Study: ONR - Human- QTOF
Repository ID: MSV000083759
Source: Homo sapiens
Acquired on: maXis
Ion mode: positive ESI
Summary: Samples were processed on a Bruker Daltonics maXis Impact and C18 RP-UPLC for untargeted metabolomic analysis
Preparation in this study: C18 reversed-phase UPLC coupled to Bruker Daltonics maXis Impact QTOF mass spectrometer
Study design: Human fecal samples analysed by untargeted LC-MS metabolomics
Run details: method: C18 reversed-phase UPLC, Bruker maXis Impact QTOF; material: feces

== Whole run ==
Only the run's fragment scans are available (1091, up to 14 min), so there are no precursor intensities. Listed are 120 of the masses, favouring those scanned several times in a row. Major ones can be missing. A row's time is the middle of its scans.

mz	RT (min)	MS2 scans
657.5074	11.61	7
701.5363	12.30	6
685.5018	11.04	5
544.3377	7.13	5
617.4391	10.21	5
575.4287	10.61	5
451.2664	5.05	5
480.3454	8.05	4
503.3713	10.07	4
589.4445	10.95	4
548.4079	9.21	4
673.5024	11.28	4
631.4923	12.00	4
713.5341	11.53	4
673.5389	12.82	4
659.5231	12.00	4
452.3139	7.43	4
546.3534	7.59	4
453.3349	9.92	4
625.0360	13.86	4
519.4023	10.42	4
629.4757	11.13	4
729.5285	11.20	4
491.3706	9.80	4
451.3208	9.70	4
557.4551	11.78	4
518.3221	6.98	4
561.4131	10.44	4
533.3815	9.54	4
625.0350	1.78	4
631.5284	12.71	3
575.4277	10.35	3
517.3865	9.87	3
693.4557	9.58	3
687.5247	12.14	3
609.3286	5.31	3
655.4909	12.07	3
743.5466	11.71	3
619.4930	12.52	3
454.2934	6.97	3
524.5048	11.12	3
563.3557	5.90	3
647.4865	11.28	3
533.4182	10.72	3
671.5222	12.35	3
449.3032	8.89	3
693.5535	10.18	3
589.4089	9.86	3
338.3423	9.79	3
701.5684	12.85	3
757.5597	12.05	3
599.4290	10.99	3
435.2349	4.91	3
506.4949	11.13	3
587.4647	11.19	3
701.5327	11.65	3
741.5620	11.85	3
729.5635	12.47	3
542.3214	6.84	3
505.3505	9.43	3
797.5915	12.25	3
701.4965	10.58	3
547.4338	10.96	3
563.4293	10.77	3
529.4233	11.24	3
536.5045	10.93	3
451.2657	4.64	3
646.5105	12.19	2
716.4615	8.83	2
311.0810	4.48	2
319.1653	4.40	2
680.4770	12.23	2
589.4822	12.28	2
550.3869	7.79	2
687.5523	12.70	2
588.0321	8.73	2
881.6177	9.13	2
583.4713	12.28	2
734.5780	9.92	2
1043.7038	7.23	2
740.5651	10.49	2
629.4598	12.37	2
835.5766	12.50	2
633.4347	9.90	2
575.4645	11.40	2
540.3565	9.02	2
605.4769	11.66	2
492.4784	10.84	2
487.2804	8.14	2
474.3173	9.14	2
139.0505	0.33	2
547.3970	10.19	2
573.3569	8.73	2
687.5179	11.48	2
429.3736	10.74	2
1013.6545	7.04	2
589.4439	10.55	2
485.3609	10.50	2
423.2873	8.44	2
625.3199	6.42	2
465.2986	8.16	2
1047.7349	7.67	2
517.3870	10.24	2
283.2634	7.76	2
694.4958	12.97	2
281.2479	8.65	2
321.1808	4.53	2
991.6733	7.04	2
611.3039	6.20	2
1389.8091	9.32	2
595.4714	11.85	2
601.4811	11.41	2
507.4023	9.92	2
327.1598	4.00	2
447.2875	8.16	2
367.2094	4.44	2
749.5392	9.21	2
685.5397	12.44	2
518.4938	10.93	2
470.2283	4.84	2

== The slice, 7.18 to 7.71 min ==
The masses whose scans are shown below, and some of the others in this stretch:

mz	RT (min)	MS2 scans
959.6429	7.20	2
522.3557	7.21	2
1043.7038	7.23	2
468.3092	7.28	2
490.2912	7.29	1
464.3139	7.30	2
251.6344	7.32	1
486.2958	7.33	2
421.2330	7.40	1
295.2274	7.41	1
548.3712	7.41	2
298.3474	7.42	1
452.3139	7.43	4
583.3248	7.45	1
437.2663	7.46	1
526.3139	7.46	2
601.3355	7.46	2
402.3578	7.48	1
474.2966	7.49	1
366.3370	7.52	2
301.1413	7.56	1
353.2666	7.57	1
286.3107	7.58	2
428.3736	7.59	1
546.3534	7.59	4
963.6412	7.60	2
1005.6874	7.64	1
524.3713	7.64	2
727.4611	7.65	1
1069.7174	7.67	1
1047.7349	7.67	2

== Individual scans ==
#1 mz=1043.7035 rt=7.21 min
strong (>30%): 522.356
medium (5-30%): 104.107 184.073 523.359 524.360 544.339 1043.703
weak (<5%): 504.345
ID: The ion is C52H105N2O14P2+. Much of the strong signal is not assigned to this ion.

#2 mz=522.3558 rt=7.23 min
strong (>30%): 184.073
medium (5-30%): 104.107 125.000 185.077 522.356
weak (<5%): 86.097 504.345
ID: Level 3: LPC 18:1 | C26H52NO7P | [M+H]+.
Assigned peaks:
- 86.097 C5H12N+
- 104.107 C5H14NO+
- 125.000 C2H6O4P+
- 184.073 C5H15NO4P+
- 504.345 C26H51NO6P+ (H2O lost)
- 522.356 C26H53NO7P+ precursor

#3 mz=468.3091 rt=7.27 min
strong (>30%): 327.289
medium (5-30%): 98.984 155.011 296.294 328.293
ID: Level 3: LPE 17:0 | C22H46NO7P | [M+H]+.
Assigned peaks:
- 98.984 H4O4P+
- 155.011 C3H8O5P+
- 327.289 C20H39O3+ (C2H8NO4P lost)

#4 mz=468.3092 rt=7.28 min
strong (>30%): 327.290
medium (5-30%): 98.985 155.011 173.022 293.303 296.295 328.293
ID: [M+H]+ of LPE 17:0, C22H46NO7P (rule-based lipid annotation).
Assigned peaks:
- 98.985 H4O4P+
- 155.011 C3H8O5P+
- 173.022 C3H10O6P+
- 296.295 C19H38NO+ (C3H9O6P lost)
- 327.290 C20H39O3+ (C2H8NO4P lost)

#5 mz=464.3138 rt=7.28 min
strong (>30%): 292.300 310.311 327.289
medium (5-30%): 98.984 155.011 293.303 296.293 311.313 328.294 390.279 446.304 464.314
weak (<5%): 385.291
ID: Tentatively the lipid LPE O-18:2 (C23H46NO6P, [M+H]+). Estimated probability 0.55.
Assigned peaks:
- 98.984 H4O4P+
- 155.011 C3H8O5P+
- 292.300 C20H38N+ (C3H9O6P lost)
- 310.311 C20H40NO+ (C3H7O5P lost)
- 327.289 C20H39O3+ (C3H8NO3P lost)
- 390.279 C20H41NO4P+ (C3H6O2 lost)
- 446.304 C23H45NO5P+ (H2O lost)
- 464.314 C23H47NO6P+ precursor

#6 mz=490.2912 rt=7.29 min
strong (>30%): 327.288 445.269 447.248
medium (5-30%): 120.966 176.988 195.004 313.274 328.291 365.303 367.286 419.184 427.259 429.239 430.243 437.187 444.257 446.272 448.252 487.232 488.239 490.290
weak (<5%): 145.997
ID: Elutes with scan 3, and the two masses fit one molecule, C22H46NO7P, as [M+H]+ there and [M+Na]+ here. [M+Na]+ of LPE 17:0, C22H46NO7P. Estimated probability 0.93.
Assigned peaks:
- 195.004 C3H9NaO6P+
- 313.274 C19H37O3+ (C3H9NNaO4P lost)
- 365.303 C21H42NaO3+ (CH4NO4P lost)
- 427.259 C21H41NaO5P+ (CH5NO2 lost)
- 429.239 C20H39NaO6P+ (C2H7NO lost)
- 445.269 C21H43NaO6P+ (CH3NO lost)
- 447.248 C20H41NaO7P+ (C2H5N lost)
- 490.290 C22H46NNaO7P+ precursor

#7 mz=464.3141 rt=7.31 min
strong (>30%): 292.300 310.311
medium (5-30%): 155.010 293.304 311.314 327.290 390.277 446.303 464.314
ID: C23H47NO6P+; most likely C23H46NO6P as [M+H]+. No structure assigned. Estimated probability 0.99. Class: Glycerophospholipids.
Candidates for C23H46NO6P [M+H]+, with the chance of each:
- CCCCCC=CCC=CCCCCCCCCNCCOP(=O)(O)OCC(O)CO (in silico) (14%)
- other (86%)
Assigned peaks:
- 155.010 C3H8O5P+
- 292.300 C20H38N+ (C3H9O6P lost)
- 310.311 C20H40NO+ (C3H7O5P lost)
- 327.290 C20H39O3+ (C3H8NO3P lost)
- 390.277 C20H41NO4P+ (C3H6O2 lost)
- 446.303 C23H45NO5P+ (H2O lost)
- 464.314 C23H47NO6P+ precursor

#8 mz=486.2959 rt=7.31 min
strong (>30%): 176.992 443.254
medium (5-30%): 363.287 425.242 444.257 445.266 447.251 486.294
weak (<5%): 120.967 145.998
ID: Elutes with scan 5, and the two masses fit one molecule, C23H46NO6P, as [M+H]+ there and [M+Na]+ here. Likely the lipid LPE O-18:2 (C23H46NO6P, [M+Na]+). Estimated probability 0.87.
Assigned peaks:
- 145.998 C2H6NNaO3P+
- 176.992 C3H7NaO5P+
- 363.287 C21H40NaO3+ (C2H6NO3P lost)
- 443.254 C21H41NaO6P+ (C2H5N lost)
- 486.294 C23H46NNaO6P+ precursor

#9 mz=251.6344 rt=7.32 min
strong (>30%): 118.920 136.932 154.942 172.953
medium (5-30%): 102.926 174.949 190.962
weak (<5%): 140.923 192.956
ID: Reads as inorganic or metal-containing ion. Estimated probability 0.80.

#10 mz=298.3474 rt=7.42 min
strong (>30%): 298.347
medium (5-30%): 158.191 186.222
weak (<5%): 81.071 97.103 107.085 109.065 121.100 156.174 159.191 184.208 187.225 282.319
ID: Best ion formula, uncertain: C20H44N+. This spectrum alone may not be enough to confirm it. Estimated probability 0.55.
Assigned peaks:
- 158.191 C10H24N+ (C10H20 lost)
- 186.222 C12H28N+ (C8H16 lost)
- 298.347 C20H44N+ precursor

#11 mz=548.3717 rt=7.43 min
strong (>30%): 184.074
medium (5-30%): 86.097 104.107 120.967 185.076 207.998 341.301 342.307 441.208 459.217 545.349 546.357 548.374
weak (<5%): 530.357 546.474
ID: Lipid: LPC 20:2 (C28H54NO7P, [M+H]+).
Assigned peaks:
- 86.097 C5H12N+
- 104.107 C5H14NO+
- 184.074 C5H15NO4P+
- 548.374 C28H55NO7P+ precursor

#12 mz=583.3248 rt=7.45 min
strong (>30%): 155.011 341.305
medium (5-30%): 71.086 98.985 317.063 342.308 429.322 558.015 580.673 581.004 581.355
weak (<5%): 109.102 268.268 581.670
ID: Tentatively the lipid LPI 18:0 (C27H53O12P, [M+H-H2O]+). Another ion of the same compound would help confirm this. Estimated probability 0.57.
Assigned peaks:
- 71.086 C5H11+
- 98.985 H4O4P+
- 109.102 C8H13+
- 155.011 C3H8O5P+
- 317.063 C9H18O10P+
- 341.305 C21H41O3+
- 429.322 C24H45O6+ (C3H7O5P lost)

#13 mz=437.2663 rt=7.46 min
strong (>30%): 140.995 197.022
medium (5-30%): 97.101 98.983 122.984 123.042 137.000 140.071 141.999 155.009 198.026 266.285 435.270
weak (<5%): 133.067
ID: Best ion formula, uncertain: C21H42O7P+. Estimated probability 0.76.
Assigned peaks:
- 97.101 C7H13+
- 98.983 H4O4P+
- 122.984 C2H4O4P+
- 137.000 C3H6O4P+
- 140.995 C2H6O5P+
- 197.022 C5H10O6P+

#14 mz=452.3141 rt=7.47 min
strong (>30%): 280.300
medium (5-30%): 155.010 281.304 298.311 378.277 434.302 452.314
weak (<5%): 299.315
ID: Tentatively the lipid LPE O-17:1 (C22H46NO6P, [M+H]+). Estimated probability 0.64.
Assigned peaks:
- 155.010 C3H8O5P+
- 280.300 C19H38N+ (C3H9O6P lost)
- 298.311 C19H40NO+ (C3H7O5P lost)
- 378.277 C19H41NO4P+ (C3H6O2 lost)
- 434.302 C22H45NO5P+ (H2O lost)
- 452.314 C22H47NO6P+ precursor

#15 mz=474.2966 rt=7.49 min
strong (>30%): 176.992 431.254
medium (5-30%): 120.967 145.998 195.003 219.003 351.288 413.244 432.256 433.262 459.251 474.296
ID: Elutes with scan 14, and together they fit one molecule, C22H46NO6P, as [M+H]+ there and [M+Na]+ here. Tentatively the lipid LPE O-17:1 (C22H46NO6P, [M+Na]+). Estimated probability 0.84.
Assigned peaks:
- 145.998 C2H6NNaO3P+
- 176.992 C3H7NaO5P+
- 195.003 C3H9NaO6P+
- 219.003 C5H9NaO6P+
- 351.288 C20H40NaO3+ (C2H6NO3P lost)
- 413.244 C20H39NaO5P+ (C2H7NO lost)
- 431.254 C20H41NaO6P+ (C2H5N lost)
- 474.296 C22H46NNaO6P+ precursor

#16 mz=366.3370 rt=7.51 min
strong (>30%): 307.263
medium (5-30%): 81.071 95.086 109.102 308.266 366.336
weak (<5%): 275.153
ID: C23H44NO2+; most likely C23H44NO2 as [M]+. No structure assigned. Estimated probability 0.89.
Assigned peaks:
- 81.071 C6H9+
- 95.086 C7H11+
- 109.102 C8H13+
- 307.263 C20H35O2+ (C3H9N lost)
- 366.336 C23H44NO2+ precursor

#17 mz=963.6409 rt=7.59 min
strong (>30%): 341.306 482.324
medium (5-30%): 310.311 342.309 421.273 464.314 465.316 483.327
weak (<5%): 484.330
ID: The ion is C46H97N2O14P2+. Estimated probability 0.95. Class: Glycerophospholipids.
Assigned peaks:
- 310.311 C20H40NO+
- 341.306 C21H41O3+
- 421.273 C21H42O6P+
- 464.314 C23H47NO6P+
- 482.324 C23H49NO7P+

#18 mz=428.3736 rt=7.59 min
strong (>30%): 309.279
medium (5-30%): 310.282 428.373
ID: Tentatively CCCCCCCCC=CCCCCCCCC(=O)OCC[N+](C)(CCO)CCO or a related isomer (C25H50NO4, [M]+). Estimated probability 0.59.
Assigned peaks:
- 309.279 C20H37O2+ (C5H13NO2 lost)
- 428.373 C25H50NO4+ precursor

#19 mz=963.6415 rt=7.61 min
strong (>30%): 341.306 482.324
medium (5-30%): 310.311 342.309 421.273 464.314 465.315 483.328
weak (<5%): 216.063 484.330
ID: The ion is C46H97N2O14P2+. Estimated probability 0.95. Class: Glycerophospholipids.
Assigned peaks:
- 216.063 C5H15NO6P+
- 310.311 C20H40NO+
- 341.306 C21H41O3+
- 421.273 C21H42O6P+
- 464.314 C23H47NO6P+
- 482.324 C23H49NO7P+

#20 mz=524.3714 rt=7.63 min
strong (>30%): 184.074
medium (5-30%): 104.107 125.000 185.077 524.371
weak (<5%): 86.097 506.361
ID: lysophosphatidylcholine; LPC 18:0; C26H54NO7P; [M+H]+. Branching and the place of the chain on the backbone are not determined.
Assigned peaks:
- 86.097 C5H12N+
- 104.107 C5H14NO+
- 125.000 C2H6O4P+
- 184.074 C5H15NO4P+
- 506.361 C26H53NO6P+ (H2O lost)
- 524.371 C26H55NO7P+ precursor

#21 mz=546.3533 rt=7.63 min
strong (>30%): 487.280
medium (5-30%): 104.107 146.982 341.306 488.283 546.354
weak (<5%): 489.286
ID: Appears at about the same time as scan 20, and the two masses fit one molecule, C26H54NO7P, as [M+H]+ there and [M+Na]+ here. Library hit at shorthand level: LPC 18:0 | C26H54NO7P | [M+Na]+. Branching and the place of the chain on the backbone are not determined.
Assigned peaks:
- 104.107 C5H14NO+
- 146.982 C2H5NaO4P+
- 341.306 C21H41O3+
- 487.280 C23H45NaO7P+ (C3H9N lost)
- 546.354 C26H54NNaO7P+ precursor

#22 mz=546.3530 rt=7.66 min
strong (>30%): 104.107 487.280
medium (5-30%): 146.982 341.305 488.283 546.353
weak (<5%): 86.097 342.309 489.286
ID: Appears at about the same time as scan 20, and together they fit one molecule, C26H54NO7P, as [M+H]+ there and [M+Na]+ here. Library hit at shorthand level: LPC 18:0 | C26H54NO7P | [M+Na]+. Branching and the place of the chain on the backbone are not determined.
Assigned peaks:
- 86.097 C5H12N+
- 104.107 C5H14NO+
- 146.982 C2H5NaO4P+
- 341.305 C21H41O3+
- 487.280 C23H45NaO7P+ (C3H9N lost)
- 546.353 C26H54NNaO7P+ precursor

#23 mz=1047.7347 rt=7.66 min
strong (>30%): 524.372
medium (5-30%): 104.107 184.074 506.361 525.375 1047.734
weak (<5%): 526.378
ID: Appears at about the same time as scan 20, and together they fit one molecule, C26H54NO7P, as [M+H]+ there and [2M+H]+ here. The ion is then C52H109N2O14P2+.

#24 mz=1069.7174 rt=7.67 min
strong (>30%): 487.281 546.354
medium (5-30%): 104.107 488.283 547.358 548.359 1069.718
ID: Appears at about the same time as scan 20, and the two masses fit one molecule, C26H54NO7P, as [M+H]+ there and [2M+Na]+ here. That would make the ion C52H108N2NaO14P2+.

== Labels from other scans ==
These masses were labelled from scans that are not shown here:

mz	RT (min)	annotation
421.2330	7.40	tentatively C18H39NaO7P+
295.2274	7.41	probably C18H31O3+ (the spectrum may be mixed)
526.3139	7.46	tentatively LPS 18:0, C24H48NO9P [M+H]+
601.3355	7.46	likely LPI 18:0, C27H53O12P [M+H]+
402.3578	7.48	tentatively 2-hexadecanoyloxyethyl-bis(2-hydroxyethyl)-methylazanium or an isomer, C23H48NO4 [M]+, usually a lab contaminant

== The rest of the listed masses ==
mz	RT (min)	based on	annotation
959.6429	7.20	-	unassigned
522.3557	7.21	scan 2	LPC 18:1, C26H52NO7P [M+H]+
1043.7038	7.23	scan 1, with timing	probably [2M+H]+ of the molecule that gives 522.3557 (LPC 18:1)
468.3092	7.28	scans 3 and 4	LPE 17:0, C22H46NO7P [M+H]+
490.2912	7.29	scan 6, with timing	probably [M+Na]+ of the molecule that gives 468.3092 (LPE 17:0)
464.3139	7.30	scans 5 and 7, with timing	probably [M+H]+ of the molecule that gives 486.2958 (likely LPE O-18:2)
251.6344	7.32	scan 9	probably an inorganic or metal-containing ion
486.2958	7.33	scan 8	likely LPE O-18:2, C23H46NO6P [M+Na]+
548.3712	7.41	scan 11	LPC 20:2, C28H54NO7P [M+H]+
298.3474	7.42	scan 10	tentatively C20H44N+
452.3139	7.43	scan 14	tentatively LPE O-17:1, C22H46NO6P [M+H]+
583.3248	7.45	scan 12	tentatively LPI 18:0, C27H53O12P [M+H-H2O]+
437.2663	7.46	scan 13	tentatively C21H42O7P+
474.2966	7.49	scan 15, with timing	probably [M+Na]+ of the molecule that gives 452.3139 (tentatively LPE O-17:1)
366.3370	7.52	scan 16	probably C23H44NO2 [M]+
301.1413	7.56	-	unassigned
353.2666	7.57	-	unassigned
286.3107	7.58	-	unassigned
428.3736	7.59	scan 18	tentatively CCCCCCCCC=CCCCCCCCC(=O)OCC[N+](C)(CCO)CCO or an isomer, C25H50NO4 [M]+, usually a lab contaminant
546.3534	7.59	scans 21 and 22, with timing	probably [M+Na]+ of the molecule that gives 524.3713 (LPC 18:0)
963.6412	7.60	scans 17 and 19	C46H97N2O14P2+
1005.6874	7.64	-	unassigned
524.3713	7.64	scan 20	LPC 18:0, C26H54NO7P [M+H]+
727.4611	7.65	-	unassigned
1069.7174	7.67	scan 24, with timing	probably [2M+Na]+ of the molecule that gives 524.3713 (LPC 18:0)
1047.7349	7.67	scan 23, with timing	probably [2M+H]+ of the molecule that gives 524.3713 (LPC 18:0)

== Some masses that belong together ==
- At 7.21 min, 2 masses probably come from one molecule, LPC 18:1 (C26H52NO7P): 522.3557 [M+H]+ and 1043.7038 [2M+H]+.
- At 7.28 min, 2 masses probably come from one molecule, LPE 17:0 (C22H46NO7P): 468.3092 [M+H]+ and 490.2912 [M+Na]+.
- At 7.33 min, 2 masses probably come from one molecule, likely LPE O-18:2 (C23H46NO6P): 486.2958 [M+Na]+ and 464.3139 [M+H]+.
- At 7.43 min, 2 masses probably come from one molecule, tentatively LPE O-17:1 (C22H46NO6P): 452.3139 [M+H]+ and 474.2966 [M+Na]+.
- At 7.64 min, 4 masses probably come from one molecule, LPC 18:0 (C26H54NO7P): 524.3713 [M+H]+, 546.3534 [M+Na]+, 1047.7349 [2M+H]+ and 1069.7174 [2M+Na]+.